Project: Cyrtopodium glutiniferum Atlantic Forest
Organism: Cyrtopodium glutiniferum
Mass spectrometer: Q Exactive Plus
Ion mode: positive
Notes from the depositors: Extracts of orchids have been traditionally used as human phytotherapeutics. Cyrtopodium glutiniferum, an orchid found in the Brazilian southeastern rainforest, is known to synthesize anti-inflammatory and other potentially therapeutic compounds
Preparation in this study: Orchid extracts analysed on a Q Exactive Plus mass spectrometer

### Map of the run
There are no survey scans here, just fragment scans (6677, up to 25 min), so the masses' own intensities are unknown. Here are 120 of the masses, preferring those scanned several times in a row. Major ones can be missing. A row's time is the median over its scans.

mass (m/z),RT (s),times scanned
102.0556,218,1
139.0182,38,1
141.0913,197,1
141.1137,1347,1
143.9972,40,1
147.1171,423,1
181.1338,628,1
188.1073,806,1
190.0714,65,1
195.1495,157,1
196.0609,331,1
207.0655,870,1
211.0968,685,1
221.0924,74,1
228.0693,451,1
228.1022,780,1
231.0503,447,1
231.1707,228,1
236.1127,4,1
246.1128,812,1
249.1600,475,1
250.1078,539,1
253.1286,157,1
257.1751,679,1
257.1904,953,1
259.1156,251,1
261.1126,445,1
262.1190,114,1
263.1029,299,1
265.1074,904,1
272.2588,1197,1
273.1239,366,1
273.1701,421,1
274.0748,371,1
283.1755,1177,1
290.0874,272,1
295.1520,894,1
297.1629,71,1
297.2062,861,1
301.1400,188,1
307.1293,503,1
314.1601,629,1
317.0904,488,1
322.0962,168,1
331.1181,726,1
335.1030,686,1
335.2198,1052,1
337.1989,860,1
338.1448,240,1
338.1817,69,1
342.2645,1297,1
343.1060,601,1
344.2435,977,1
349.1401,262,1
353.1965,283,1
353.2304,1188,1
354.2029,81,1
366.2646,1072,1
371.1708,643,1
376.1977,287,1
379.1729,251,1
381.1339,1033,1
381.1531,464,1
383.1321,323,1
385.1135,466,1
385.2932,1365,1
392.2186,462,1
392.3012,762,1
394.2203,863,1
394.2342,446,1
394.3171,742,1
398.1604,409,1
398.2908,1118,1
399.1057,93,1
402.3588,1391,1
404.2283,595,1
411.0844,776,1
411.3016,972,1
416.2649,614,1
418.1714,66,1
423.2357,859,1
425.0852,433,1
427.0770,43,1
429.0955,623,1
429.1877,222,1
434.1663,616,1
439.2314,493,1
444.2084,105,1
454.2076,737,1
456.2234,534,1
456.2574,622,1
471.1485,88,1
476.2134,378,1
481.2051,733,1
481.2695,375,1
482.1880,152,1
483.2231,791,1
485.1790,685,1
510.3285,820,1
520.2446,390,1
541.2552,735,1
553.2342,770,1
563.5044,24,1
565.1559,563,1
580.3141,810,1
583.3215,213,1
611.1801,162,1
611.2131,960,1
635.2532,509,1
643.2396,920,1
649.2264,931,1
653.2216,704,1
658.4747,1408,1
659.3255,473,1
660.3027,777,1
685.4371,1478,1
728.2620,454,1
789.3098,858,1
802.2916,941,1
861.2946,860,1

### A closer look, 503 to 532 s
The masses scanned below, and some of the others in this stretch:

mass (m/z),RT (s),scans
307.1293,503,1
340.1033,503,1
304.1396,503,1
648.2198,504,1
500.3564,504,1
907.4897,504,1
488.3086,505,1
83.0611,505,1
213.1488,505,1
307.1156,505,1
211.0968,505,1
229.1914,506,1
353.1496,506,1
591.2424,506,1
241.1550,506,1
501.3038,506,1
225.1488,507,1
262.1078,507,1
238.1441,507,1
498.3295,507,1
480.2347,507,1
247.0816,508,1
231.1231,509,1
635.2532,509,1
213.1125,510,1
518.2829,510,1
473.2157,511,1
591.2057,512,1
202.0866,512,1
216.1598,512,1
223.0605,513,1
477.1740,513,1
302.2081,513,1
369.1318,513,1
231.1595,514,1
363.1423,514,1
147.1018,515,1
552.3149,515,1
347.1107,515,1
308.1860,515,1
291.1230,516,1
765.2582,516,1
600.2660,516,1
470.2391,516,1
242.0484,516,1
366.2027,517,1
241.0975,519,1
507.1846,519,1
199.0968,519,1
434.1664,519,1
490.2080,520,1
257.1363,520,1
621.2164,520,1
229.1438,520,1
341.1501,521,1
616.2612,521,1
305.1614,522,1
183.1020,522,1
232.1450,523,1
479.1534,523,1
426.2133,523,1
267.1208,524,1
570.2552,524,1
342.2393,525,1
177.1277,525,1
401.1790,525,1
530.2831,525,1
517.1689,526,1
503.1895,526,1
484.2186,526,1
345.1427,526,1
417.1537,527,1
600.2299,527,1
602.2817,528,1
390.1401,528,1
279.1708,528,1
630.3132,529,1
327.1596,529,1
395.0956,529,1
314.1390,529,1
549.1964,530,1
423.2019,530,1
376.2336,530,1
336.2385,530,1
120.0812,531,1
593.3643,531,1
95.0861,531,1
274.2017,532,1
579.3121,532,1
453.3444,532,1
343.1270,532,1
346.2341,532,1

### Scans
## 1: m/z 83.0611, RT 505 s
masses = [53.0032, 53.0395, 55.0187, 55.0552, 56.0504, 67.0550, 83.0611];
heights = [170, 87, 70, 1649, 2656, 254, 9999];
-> Ion formula probably C4H7N2+. Confidence 0.83.
Peak assignments:
56.0504 = C3H6N+
83.0611 = C4H7N2+ precursor
Ranked candidates for C4H6N2 [M+H]+:
Fomepizole, Cc1cn[nH]c1: 9%
4-methylimidazole, Cc1cnc[nH]1: 7%
1-Methylimidazole, Cn1ccnc1: 5%
2-Methylimidazole, Cc1ncc[nH]1: 4%
something else: 75%

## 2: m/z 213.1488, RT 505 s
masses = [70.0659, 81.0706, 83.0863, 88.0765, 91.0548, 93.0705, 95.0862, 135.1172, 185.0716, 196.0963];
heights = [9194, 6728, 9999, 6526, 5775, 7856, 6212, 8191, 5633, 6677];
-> By mass alone: 135.1172 C10H15+, 95.0862 C7H11+, 93.0705 C7H9+, 83.0863 C6H11+, 81.0706 C6H9+.

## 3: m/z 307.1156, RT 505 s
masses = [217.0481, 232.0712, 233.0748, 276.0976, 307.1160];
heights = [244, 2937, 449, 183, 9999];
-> Ion C14H20NaO6+, likely [M+Na]+ of C14H20O6; structure open. Confidence 0.97. Likely class: Cinnamyl alcohols.
Peak assignments:
217.0481 = C10H10NaO4+
232.0712 = C11H13NaO4+•
307.1160 = C14H20NaO6+ precursor
Ranked candidates for C14H20O6 [M+Na]+:
COc1cc(C=CCO)cc(OC)c1OC(CO)CO: 48%
something else: 52%

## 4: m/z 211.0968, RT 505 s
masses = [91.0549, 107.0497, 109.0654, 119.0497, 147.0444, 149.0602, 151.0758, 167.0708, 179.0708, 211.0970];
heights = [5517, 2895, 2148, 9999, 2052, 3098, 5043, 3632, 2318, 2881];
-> Ion formula C11H15O4+; adduct and structure open. Confidence 1.00.
Peak assignments:
91.0549 = C7H7+
107.0497 = C7H7O+
109.0654 = C7H9O+
119.0497 = C8H7O+
147.0444 = C9H7O2+
149.0602 = C9H9O2+
151.0758 = C9H11O2+
167.0708 = C9H11O3+
179.0708 = C10H11O3+
211.0970 = C11H15O4+ precursor

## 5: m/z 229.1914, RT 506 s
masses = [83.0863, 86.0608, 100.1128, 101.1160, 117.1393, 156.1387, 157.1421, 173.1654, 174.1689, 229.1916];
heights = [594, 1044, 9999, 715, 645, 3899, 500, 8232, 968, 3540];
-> [M+H]+ of C12H24N2O2, probably N-[6-(propanoylamino)hexyl]propanamide, CCC(=O)NCCCCCCNC(=O)CC. Confidence 0.73. Likely class: Carboxylic acids and derivatives.
Peak assignments:
83.0863 = C6H11+
86.0608 = C4H8NO+ from *CNC(=O)CC
100.1128 = C6H14N+
117.1393 = C6H17N2+
156.1387 = C9H18NO+ from *CCCCCCNC(=O)CC
173.1654 = C9H21N2O+ from *NCCCCCCNC(=O)CC
229.1916 = C12H25N2O2+ precursor
Ranked candidates for C12H24N2O2 [M+H]+:
N-[6-(propanoylamino)hexyl]propanamide, CCC(=O)NCCCCCCNC(=O)CC: 73%
something else: 27%

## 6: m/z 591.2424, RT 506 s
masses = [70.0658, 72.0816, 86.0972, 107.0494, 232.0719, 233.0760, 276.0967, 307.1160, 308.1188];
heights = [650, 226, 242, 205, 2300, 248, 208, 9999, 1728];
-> Elutes with scan 3, and the two masses fit one molecule, C14H20O6, as [M+Na]+ there and [2M+Na]+ here. So this ion is probably C28H40NaO12+.
Peak assignments:
232.0719 = C11H13NaO4+•
307.1160 = C14H20NaO6+

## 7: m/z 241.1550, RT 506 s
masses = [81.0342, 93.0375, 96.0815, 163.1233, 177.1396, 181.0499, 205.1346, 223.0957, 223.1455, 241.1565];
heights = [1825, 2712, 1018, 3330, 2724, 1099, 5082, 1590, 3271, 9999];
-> Ion C12H21N2O3+, likely [M+H]+ of C12H20N2O3; structure open. Confidence 0.96. Likely class: Diazines.
Peak assignments:
81.0342 = C5H5O+
96.0815 = C6H10N+
163.1233 = C10H15N2+
177.1396 = C11H17N2+
205.1346 = C12H17N2O+
223.1455 = C12H19N2O2+
241.1565 = C12H21N2O3+ precursor
Ranked candidates for C12H20N2O3 [M+H]+:
4-(5-butylpyrazin-2-yl)butane-1,2,3-triol, CCCCc1cnc(CC(O)C(O)CO)cn1: 21%
4-(6-butylpyrazin-2-yl)butane-1,2,3-triol, CCCCc1cncc(CC(O)C(O)CO)n1: 11%
something else: 68%

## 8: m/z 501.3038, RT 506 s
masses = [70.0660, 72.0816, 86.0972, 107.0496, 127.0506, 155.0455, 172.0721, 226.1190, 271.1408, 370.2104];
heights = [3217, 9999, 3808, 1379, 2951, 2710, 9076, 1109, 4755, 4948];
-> Ion C22H41N6O7+, likely [M+H]+ of C22H40N6O7; structure open. Confidence 0.99. Likely class: Carboxylic acids and derivatives.
Peak assignments:
70.0660 = C4H8N+
72.0816 = C4H10N+
86.0972 = C5H12N+
107.0496 = C7H7O+
127.0506 = C5H7N2O2+
155.0455 = C6H7N2O3+
172.0721 = C6H10N3O3+
226.1190 = C10H16N3O3+
271.1408 = C11H19N4O4+
370.2104 = C16H28N5O5+
Ranked candidates for C22H40N6O7 [M+H]+:
CC(C)CC(NC(=O)C(NC(=O)C(NC(=O)C(CC(N)=O)NC(=O)CN)C(C)C)C(C)C)C(=O)O (in silico): 8%
CCC(C)C(NC(=O)C(NC(=O)C(NC(=O)C(CC(N)=O)NC(=O)CN)C(C)C)C(C)C)C(=O)O (in silico): 4%
something else: 88%

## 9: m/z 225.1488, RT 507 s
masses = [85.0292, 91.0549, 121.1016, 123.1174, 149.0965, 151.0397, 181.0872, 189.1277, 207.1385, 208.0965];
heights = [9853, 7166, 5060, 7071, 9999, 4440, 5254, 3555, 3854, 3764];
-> Ion formula C13H21O3+; adduct and structure open. Confidence 1.00.
Peak assignments:
85.0292 = C4H5O2+
91.0549 = C7H7+
121.1016 = C9H13+
123.1174 = C9H15+
149.0965 = C10H13O+
181.0872 = C10H13O3+
189.1277 = C13H17O+
207.1385 = C13H19O2+

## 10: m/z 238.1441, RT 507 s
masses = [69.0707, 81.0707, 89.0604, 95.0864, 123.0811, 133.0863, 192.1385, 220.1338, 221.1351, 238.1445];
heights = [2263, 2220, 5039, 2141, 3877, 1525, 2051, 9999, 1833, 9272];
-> Ion C13H20NO3+, likely [M+H]+ of C13H19NO3; structure open. Confidence 0.85.
Peak assignments:
69.0707 = C5H9+
81.0707 = C6H9+
95.0864 = C7H11+
123.0811 = C8H11O+
192.1385 = C12H18NO+
220.1338 = C13H18NO2+
238.1445 = C13H20NO3+ precursor

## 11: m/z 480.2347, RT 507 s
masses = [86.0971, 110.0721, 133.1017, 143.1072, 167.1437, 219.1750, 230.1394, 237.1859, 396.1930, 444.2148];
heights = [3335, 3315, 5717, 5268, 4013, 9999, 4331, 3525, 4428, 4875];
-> Ion C23H34N3O8+, likely [M+H]+ of C23H33N3O8; structure open. This scan alone may not settle the call. Confidence 0.88.
Peak assignments:
86.0971 = C5H12N+
110.0721 = C5H8N3+
133.1017 = C10H13+
143.1072 = C8H15O2+
167.1437 = C11H19O+
219.1750 = C15H23O+
230.1394 = C11H20NO4+
237.1859 = C15H25O2+
396.1930 = C22H26N3O4+
444.2148 = C23H30N3O6+
Ranked candidates for C23H33N3O8 [M+H]+:
CC(C)CC(NCC(=O)C(O)C(O)C(O)CO)C(=O)NC(Cc1c[nH]c2ccccc12)C(=O)O (in silico): 12%
CCC(C)C(NCC(=O)C(O)C(O)C(O)CO)C(=O)NC(Cc1c[nH]c2ccccc12)C(=O)O (in silico): 4%
something else: 84%

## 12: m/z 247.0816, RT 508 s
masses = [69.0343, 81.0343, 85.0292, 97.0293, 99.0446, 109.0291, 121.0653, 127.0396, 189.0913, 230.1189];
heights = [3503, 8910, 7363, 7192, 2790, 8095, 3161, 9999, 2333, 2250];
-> Ion formula C10H15O7+; adduct and structure open. Confidence 0.99.
Peak assignments:
69.0343 = C4H5O+
81.0343 = C5H5O+
85.0292 = C4H5O2+
97.0293 = C5H5O2+
99.0446 = C5H7O2+
109.0291 = C6H5O2+
121.0653 = C8H9O+
127.0396 = C6H7O3+

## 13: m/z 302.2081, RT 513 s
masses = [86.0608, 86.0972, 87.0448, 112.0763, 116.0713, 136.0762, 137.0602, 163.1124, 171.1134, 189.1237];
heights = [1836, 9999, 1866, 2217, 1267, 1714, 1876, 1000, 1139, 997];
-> Ion formula probably C14H28N3O4+. The call may need more than this one scan. Confidence 0.65.
Peak assignments:
86.0608 = C4H8NO+
86.0972 = C5H12N+
87.0448 = C4H7O2+
112.0763 = C6H10NO+
116.0713 = C5H10NO2+
136.0762 = C8H10NO+
137.0602 = C8H9O2+
163.1124 = C11H15O+
171.1134 = C8H15N2O2+
189.1237 = C8H17N2O3+

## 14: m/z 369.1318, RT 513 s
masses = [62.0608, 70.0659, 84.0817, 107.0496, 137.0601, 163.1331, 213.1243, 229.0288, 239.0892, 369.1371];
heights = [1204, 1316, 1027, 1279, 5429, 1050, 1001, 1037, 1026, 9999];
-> By mass alone: 107.0496 C7H7O+, 84.0817 C5H10N+, 70.0659 C4H8N+, 62.0608 C2H8NO+. Commonly read as 84.0817 (lysine or pipecolate immonium), 70.0659 (proline immonium), though other structures fit.

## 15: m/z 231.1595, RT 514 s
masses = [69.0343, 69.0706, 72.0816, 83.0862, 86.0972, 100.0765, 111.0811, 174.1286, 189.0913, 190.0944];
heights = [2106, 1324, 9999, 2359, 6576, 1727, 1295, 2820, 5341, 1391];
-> By mass alone: 174.1286 C12H16N+, 111.0811 C7H11O+, 86.0972 C5H12N+, 83.0862 C6H11+, 72.0816 C4H10N+, 69.0706 C5H9+, 69.0343 C4H5O+. Commonly read as 86.0972 (leucine or isoleucine immonium), though other structures fit.

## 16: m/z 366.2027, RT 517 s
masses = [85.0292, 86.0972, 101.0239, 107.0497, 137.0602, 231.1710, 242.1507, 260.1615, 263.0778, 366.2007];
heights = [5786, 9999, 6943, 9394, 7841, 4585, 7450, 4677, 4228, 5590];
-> By mass alone: 107.0497 C7H7O+, 101.0239 C4H5O3+, 86.0972 C5H12N+, 85.0292 C4H5O2+. Commonly read as 86.0972 (leucine or isoleucine immonium), though other structures fit. Ranked ion formulas (unconfirmed): C18H28N3O5+ 0.41.

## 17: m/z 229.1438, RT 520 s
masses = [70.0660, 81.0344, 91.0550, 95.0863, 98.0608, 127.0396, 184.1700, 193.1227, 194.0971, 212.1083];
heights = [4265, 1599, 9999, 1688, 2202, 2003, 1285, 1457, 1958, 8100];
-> Precursor loses 2 H2O to 193.1227. By mass alone: 127.0396 C6H7O3+, 95.0863 C7H11+, 81.0344 C5H5O+, 70.0660 C4H8N+. Commonly read as 70.0660 (proline immonium), though other structures fit.

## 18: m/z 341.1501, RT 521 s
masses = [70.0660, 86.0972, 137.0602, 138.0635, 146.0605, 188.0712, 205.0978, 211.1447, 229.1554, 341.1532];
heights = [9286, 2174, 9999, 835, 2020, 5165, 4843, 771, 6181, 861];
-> Likely COc1cc(CNC(Cc2c[nH]c3ccccc23)C(=O)O)ccc1O or a close isomer (C19H20N2O4, [M+H]+). Confidence 0.87.
Peak assignments:
70.0660 = C4H8N+
86.0972 = C5H12N+
137.0602 = C8H9O2+
146.0605 = C9H8NO+
188.0712 = C11H10NO2+
205.0978 = C11H13N2O2+
341.1532 = C19H21N2O4+ precursor
Ranked candidates for C19H20N2O4 [M+H]+:
COc1cc(CNC(Cc2c[nH]c3ccccc23)C(=O)O)ccc1O: 42%
COc1ccc(CNC(Cc2c[nH]c3ccccc23)C(=O)O)cc1O (in silico): 3%
something else: 55%

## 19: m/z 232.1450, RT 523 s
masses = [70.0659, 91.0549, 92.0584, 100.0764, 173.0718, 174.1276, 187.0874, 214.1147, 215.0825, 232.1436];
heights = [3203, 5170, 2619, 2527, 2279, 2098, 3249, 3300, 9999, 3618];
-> Precursor loses C2H7N to 187.0874, C3H9N to 173.0718. By mass alone: 100.0764 C5H10NO+, 91.0549 C7H7+, 70.0659 C4H8N+. Commonly read as 91.0549 (benzyl or tropylium), 70.0659 (proline immonium), though other structures fit.

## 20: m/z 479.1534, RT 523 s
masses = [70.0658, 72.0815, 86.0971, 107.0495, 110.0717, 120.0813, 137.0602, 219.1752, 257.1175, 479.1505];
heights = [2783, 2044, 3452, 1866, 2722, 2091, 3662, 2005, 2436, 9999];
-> By mass alone: 120.0813 C8H10N+, 110.0717 C5H8N3+, 107.0495 C7H7O+, 86.0971 C5H12N+, 72.0815 C4H10N+, 70.0658 C4H8N+. Commonly read as 120.0813 (phenylalanine immonium), 110.0717 (histidine immonium), 86.0971 (leucine or isoleucine immonium), though other structures fit.

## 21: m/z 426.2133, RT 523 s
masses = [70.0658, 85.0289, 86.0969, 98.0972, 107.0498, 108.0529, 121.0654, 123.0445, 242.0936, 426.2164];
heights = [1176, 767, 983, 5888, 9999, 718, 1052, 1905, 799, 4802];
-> Ion formula probably C21H32NO8+. Confidence 0.58.
Peak assignments:
70.0658 = C4H8N+
85.0289 = C4H5O2+
86.0969 = C5H12N+
98.0972 = C6H12N+
107.0498 = C7H7O+
121.0654 = C8H9O+
123.0445 = C7H7O2+
426.2164 = C21H32NO8+ precursor

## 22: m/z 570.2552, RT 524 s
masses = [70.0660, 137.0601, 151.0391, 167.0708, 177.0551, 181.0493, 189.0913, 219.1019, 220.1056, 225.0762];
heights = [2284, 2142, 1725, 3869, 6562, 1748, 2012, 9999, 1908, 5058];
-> Ion formula probably C27H40NO12+. Confidence 0.90.
Peak assignments:
137.0601 = C8H9O2+
151.0391 = C8H7O3+
167.0708 = C9H11O3+
177.0551 = C10H9O3+
189.0913 = C12H13O2+
219.1019 = C13H15O3+
225.0762 = C11H13O5+

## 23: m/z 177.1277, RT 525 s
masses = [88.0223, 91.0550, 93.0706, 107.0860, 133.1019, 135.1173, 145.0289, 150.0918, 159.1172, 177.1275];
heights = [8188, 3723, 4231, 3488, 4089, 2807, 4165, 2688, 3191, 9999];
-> Ion formula C12H17O+; adduct and structure open. Confidence 1.00.
Peak assignments:
91.0550 = C7H7+
93.0706 = C7H9+
107.0860 = C8H11+
133.1019 = C10H13+
135.1173 = C10H15+
159.1172 = C12H15+
177.1275 = C12H17O+ precursor

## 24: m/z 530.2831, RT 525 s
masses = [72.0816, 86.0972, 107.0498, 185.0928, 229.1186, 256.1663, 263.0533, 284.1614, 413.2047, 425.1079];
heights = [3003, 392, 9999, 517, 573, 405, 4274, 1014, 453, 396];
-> By mass alone: 107.0498 C7H7O+, 72.0816 C4H10N+.

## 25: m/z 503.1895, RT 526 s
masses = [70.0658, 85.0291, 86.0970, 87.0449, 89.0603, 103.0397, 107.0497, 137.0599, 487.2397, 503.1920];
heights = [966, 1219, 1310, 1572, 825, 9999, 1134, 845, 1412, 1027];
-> By mass alone: 107.0497 C7H7O+, 103.0397 C4H7O3+, 89.0603 C4H9O2+, 87.0449 C4H7O2+, 86.0970 C5H12N+, 85.0291 C4H5O2+, 70.0658 C4H8N+.

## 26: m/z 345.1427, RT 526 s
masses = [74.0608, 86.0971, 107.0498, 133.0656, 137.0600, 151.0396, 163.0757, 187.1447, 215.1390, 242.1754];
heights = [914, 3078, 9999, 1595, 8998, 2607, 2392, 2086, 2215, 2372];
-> Ion formula probably C16H22N2NaO5+. This ion alone may not settle the call. Confidence 0.63.
Peak assignments:
74.0608 = C3H8NO+
86.0971 = C5H12N+
107.0498 = C7H7O+
133.0656 = C9H9O+
137.0600 = C8H9O2+
151.0396 = C8H7O3+
163.0757 = C10H11O2+
187.1447 = C9H19N2O2+

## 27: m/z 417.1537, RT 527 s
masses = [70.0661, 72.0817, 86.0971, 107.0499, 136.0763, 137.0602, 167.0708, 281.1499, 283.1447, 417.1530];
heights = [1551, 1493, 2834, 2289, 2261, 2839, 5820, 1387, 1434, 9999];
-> By mass alone: 136.0763 C8H10NO+, 107.0499 C7H7O+, 86.0971 C5H12N+. Commonly read as 136.0763 (tyrosine immonium), 86.0971 (leucine or isoleucine immonium), though other structures fit.

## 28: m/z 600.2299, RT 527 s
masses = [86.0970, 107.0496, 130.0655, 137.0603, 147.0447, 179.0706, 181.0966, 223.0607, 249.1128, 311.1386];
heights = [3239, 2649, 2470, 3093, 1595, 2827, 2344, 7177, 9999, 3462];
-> Ion formula probably C27H38NO14+. Confidence 0.58.
Peak assignments:
107.0496 = C7H7O+
137.0603 = C8H9O2+
147.0447 = C9H7O2+
179.0706 = C10H11O3+
223.0607 = C11H11O5+
249.1128 = C14H17O4+
311.1386 = C15H21NO6+•

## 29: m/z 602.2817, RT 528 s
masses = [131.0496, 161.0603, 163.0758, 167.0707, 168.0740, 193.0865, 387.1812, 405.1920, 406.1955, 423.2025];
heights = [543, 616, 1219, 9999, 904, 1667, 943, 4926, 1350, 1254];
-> [M+NH4]+ of C28H40O13; a weak lead is COc1cc(CC(CO)C(COC2OC(CO)C(O)C(O)C2O)Cc2cc(OC)c(O)c(OC)c2)cc(OC)c1O or something close to it. Confidence 0.51.
Peak assignments:
131.0496 = C9H7O+
161.0603 = C10H9O2+
163.0758 = C10H11O2+
167.0707 = C9H11O3+
193.0865 = C11H13O3+
405.1920 = C22H29O7+
423.2025 = C22H31O8+
Ranked candidates for C28H40O13 [M+NH4]+:
COc1cc(CC(CO)C(COC2OC(CO)C(O)C(O)C2O)Cc2cc(OC)c(O)c(OC)c2)cc(OC)c1O: 23%
COCC(Cc1cc(OC)c(O)c(OC)c1)C(COC1OC(CO)C(O)C(O)C1O)Cc1cc(O)c(O)c(OC)c1: 4%
COc1cc(CC(CO)C(CO)Cc2cc(OC)c(OC3OC(CO)C(O)C(O)C3O)c(OC)c2)cc(OC)c1O: 3%
something else: 70%

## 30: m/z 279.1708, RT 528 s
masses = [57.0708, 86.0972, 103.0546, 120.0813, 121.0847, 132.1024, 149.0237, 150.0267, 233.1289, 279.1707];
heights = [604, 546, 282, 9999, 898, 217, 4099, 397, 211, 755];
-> Ion C15H23N2O3+, likely [M+H]+ of C15H22N2O3; structure open. Confidence 0.91.
Peak assignments:
57.0708 = C4H9+
86.0972 = C5H12N+
120.0813 = C8H10N+
149.0237 = C8H5O3+
279.1707 = C15H23N2O3+ precursor
Ranked candidates for C15H22N2O3 [M+H]+:
H-Leu-Phe-OH, CC(C)CC(N)C(=O)NC(Cc1ccccc1)C(=O)O: 12%
H-Phe-Leu-OH, CC(C)CC(NC(=O)C(N)Cc1ccccc1)C(=O)O: 6%
H-Ile-Phe, CCC(C)C(N)C(=O)NC(Cc1ccccc1)C(=O)O: 5%
Phenylalanylisoleucine, CCC(C)C(NC(=O)C(N)Cc1ccccc1)C(=O)O: 3%
something else: 74%

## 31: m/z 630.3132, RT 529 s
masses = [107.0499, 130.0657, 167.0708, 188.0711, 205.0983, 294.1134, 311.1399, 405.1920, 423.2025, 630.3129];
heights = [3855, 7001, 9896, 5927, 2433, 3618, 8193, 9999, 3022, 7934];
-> By mass alone: 130.0657 C9H8N+, 107.0499 C7H7O+. Commonly read as 130.0657 (indole methylene), though other structures fit.

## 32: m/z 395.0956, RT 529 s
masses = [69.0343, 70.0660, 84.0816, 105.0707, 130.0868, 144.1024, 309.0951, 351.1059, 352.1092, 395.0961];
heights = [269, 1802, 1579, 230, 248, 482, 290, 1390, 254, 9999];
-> Precursor loses CO2 to 351.1059, C3H2O3 to 309.0951. By mass alone: 144.1024 C7H14NO2+, 130.0868 C6H12NO2+, 105.0707 C8H9+, 84.0816 C5H10N+, 70.0660 C4H8N+, 69.0343 C4H5O+. Commonly read as 84.0816 (lysine or pipecolate immonium), 70.0660 (proline immonium), though other structures fit.

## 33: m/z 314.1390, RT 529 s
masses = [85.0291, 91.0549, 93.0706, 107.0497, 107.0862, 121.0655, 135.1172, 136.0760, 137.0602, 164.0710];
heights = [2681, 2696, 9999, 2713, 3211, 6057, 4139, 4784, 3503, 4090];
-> Ion formula probably C18H20NO4+. Confidence 0.53.
Peak assignments:
85.0291 = C4H5O2+
91.0549 = C7H7+
93.0706 = C7H9+
107.0497 = C7H7O+
107.0862 = C8H11+
121.0655 = C8H9O+
135.1172 = C10H15+
136.0760 = C8H10NO+
137.0602 = C8H9O2+
164.0710 = C9H10NO2+

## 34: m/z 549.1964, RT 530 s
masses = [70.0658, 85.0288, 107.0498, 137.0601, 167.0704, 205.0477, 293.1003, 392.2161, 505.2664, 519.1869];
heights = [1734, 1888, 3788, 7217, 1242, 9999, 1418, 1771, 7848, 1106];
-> Precursor loses CH2O to 519.1869. By mass alone: 107.0498 C7H7O+, 85.0288 C4H5O2+, 70.0658 C4H8N+. Commonly read as 70.0658 (proline immonium), though other structures fit.

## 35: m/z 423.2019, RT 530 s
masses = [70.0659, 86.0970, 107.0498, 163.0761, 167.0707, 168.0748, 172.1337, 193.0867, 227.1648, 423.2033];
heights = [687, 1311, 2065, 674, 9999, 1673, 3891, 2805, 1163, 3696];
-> By mass alone: 172.1337 C9H18NO2+, 107.0498 C7H7O+, 86.0970 C5H12N+, 70.0659 C4H8N+.

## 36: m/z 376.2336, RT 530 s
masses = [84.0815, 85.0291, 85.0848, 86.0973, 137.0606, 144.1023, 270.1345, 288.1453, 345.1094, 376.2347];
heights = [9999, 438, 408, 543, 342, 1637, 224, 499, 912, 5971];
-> Ion formula probably C18H34NO7+. Confidence 0.56.
Peak assignments:
84.0815 = C5H10N+
85.0291 = C4H5O2+
86.0973 = C5H12N+
144.1023 = C7H14NO2+
288.1453 = C13H22NO6+
376.2347 = C18H34NO7+ precursor

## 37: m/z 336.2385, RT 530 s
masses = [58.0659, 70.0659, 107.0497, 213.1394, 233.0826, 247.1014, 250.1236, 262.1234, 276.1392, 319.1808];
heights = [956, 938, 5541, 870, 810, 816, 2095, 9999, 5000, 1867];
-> By mass alone: 107.0497 C7H7O+, 70.0659 C4H8N+, 58.0659 C3H8N+.

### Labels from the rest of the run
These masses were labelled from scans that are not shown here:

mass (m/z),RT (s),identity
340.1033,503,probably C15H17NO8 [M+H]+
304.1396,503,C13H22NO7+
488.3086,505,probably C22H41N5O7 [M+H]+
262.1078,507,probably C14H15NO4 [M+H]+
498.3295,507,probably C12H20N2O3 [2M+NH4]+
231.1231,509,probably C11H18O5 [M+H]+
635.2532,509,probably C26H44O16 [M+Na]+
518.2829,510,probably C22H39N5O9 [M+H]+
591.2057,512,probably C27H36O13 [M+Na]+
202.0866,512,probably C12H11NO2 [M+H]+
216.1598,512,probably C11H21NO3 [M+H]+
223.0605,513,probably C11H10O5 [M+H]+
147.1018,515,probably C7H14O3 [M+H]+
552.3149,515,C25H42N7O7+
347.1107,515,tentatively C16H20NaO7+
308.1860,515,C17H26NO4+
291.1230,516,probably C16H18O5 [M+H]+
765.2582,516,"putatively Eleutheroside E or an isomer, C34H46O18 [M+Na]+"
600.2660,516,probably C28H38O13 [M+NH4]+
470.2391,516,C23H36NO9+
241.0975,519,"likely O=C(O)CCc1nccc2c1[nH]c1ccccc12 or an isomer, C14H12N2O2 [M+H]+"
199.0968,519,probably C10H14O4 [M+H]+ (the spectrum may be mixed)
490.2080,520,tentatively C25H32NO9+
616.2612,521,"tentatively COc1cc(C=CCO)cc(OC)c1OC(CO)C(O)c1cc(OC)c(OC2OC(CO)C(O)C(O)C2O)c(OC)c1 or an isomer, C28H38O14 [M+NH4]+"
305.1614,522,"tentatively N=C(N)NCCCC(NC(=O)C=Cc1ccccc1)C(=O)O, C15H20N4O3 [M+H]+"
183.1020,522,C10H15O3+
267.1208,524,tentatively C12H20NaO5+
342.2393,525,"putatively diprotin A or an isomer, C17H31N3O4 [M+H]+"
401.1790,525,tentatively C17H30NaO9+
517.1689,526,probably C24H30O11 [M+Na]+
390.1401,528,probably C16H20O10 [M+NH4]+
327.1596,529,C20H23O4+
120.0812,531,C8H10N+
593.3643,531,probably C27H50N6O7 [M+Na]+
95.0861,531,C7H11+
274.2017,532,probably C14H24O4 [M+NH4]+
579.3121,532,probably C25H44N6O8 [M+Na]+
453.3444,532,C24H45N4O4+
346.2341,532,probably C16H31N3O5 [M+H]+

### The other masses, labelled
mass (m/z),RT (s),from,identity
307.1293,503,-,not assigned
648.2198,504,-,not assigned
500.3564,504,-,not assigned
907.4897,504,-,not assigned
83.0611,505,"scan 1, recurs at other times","tentatively C4H7N2+ (perhaps background, or a peak's tail)"
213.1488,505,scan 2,not assigned
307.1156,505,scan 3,probably C14H20O6 [M+Na]+
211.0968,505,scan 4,C11H15O4+
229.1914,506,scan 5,"likely N-[6-(propanoylamino)hexyl]propanamide, C12H24N2O2 [M+H]+"
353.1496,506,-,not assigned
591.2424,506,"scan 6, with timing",probably [2M+Na]+ of the molecule that gives 307.1156 (C14H20O6)
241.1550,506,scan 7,probably C12H20N2O3 [M+H]+
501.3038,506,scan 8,probably C22H40N6O7 [M+H]+
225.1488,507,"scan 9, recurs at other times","C13H21O3+ (perhaps background, or a peak's tail)"
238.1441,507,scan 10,probably C13H19NO3 [M+H]+
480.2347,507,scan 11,probably C23H33N3O8 [M+H]+
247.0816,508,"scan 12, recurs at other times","C10H15O7+ (perhaps background, or a peak's tail)"
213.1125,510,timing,probably [M+H-H2O]+ of the molecule that gives 231.1231 (C11H18O5)
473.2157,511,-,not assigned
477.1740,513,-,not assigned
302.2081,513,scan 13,tentatively C14H28N3O4+
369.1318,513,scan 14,not assigned
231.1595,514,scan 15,not assigned
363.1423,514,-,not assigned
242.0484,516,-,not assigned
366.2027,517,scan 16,not assigned
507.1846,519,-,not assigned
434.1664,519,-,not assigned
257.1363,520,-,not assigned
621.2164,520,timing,probably [M+Na]+ of the molecule that gives 616.2612 (C28H38O14)
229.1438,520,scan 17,not assigned
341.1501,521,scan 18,"likely COc1cc(CNC(Cc2c[nH]c3ccccc23)C(=O)O)ccc1O or an isomer, C19H20N2O4 [M+H]+"
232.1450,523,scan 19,not assigned
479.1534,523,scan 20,not assigned
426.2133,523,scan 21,tentatively C21H32NO8+
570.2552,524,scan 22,tentatively C27H40NO12+
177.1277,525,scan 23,C12H17O+
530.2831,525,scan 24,not assigned
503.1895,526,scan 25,not assigned
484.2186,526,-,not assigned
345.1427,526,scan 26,tentatively C16H22N2NaO5+
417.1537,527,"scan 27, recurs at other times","not assigned (perhaps background, or a peak's tail)"
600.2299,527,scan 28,tentatively C27H38NO14+
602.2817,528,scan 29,"tentatively COc1cc(CC(CO)C(COC2OC(CO)C(O)C(O)C2O)Cc2cc(OC)c(O)c(OC)c2)cc(OC)c1O or an isomer, C28H40O13 [M+NH4]+"
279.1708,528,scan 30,probably C15H22N2O3 [M+H]+
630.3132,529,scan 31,not assigned
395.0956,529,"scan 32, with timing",probably [M+Na]+ of the molecule that gives 390.1401 (C16H20O10)
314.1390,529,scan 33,tentatively C18H20NO4+
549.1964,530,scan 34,not assigned
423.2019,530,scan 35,not assigned
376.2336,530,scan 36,tentatively C18H34NO7+
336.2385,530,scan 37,not assigned
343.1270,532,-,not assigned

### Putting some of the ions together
- At 505 s, 2 masses probably come from one molecule, C14H20O6: 307.1156 [M+Na]+ and 591.2424 [2M+Na]+.
- At 509 s, 2 masses probably come from one molecule, C11H18O5: 231.1231 [M+H]+ and 213.1125 [M+H-H2O]+.
- At 521 s, 2 masses probably come from one molecule, tentatively COc1cc(C=CCO)cc(OC)c1OC(CO)C(O)c1cc(OC)c(OC2OC(CO)C(O)C(O)C2O)c(OC)c1 or an isomer (C28H38O14): 616.2612 [M+NH4]+ and 621.2164 [M+Na]+.
- At 528 s, 2 masses probably come from one molecule, C16H20O10: 390.1401 [M+NH4]+ and 395.0956 [M+Na]+.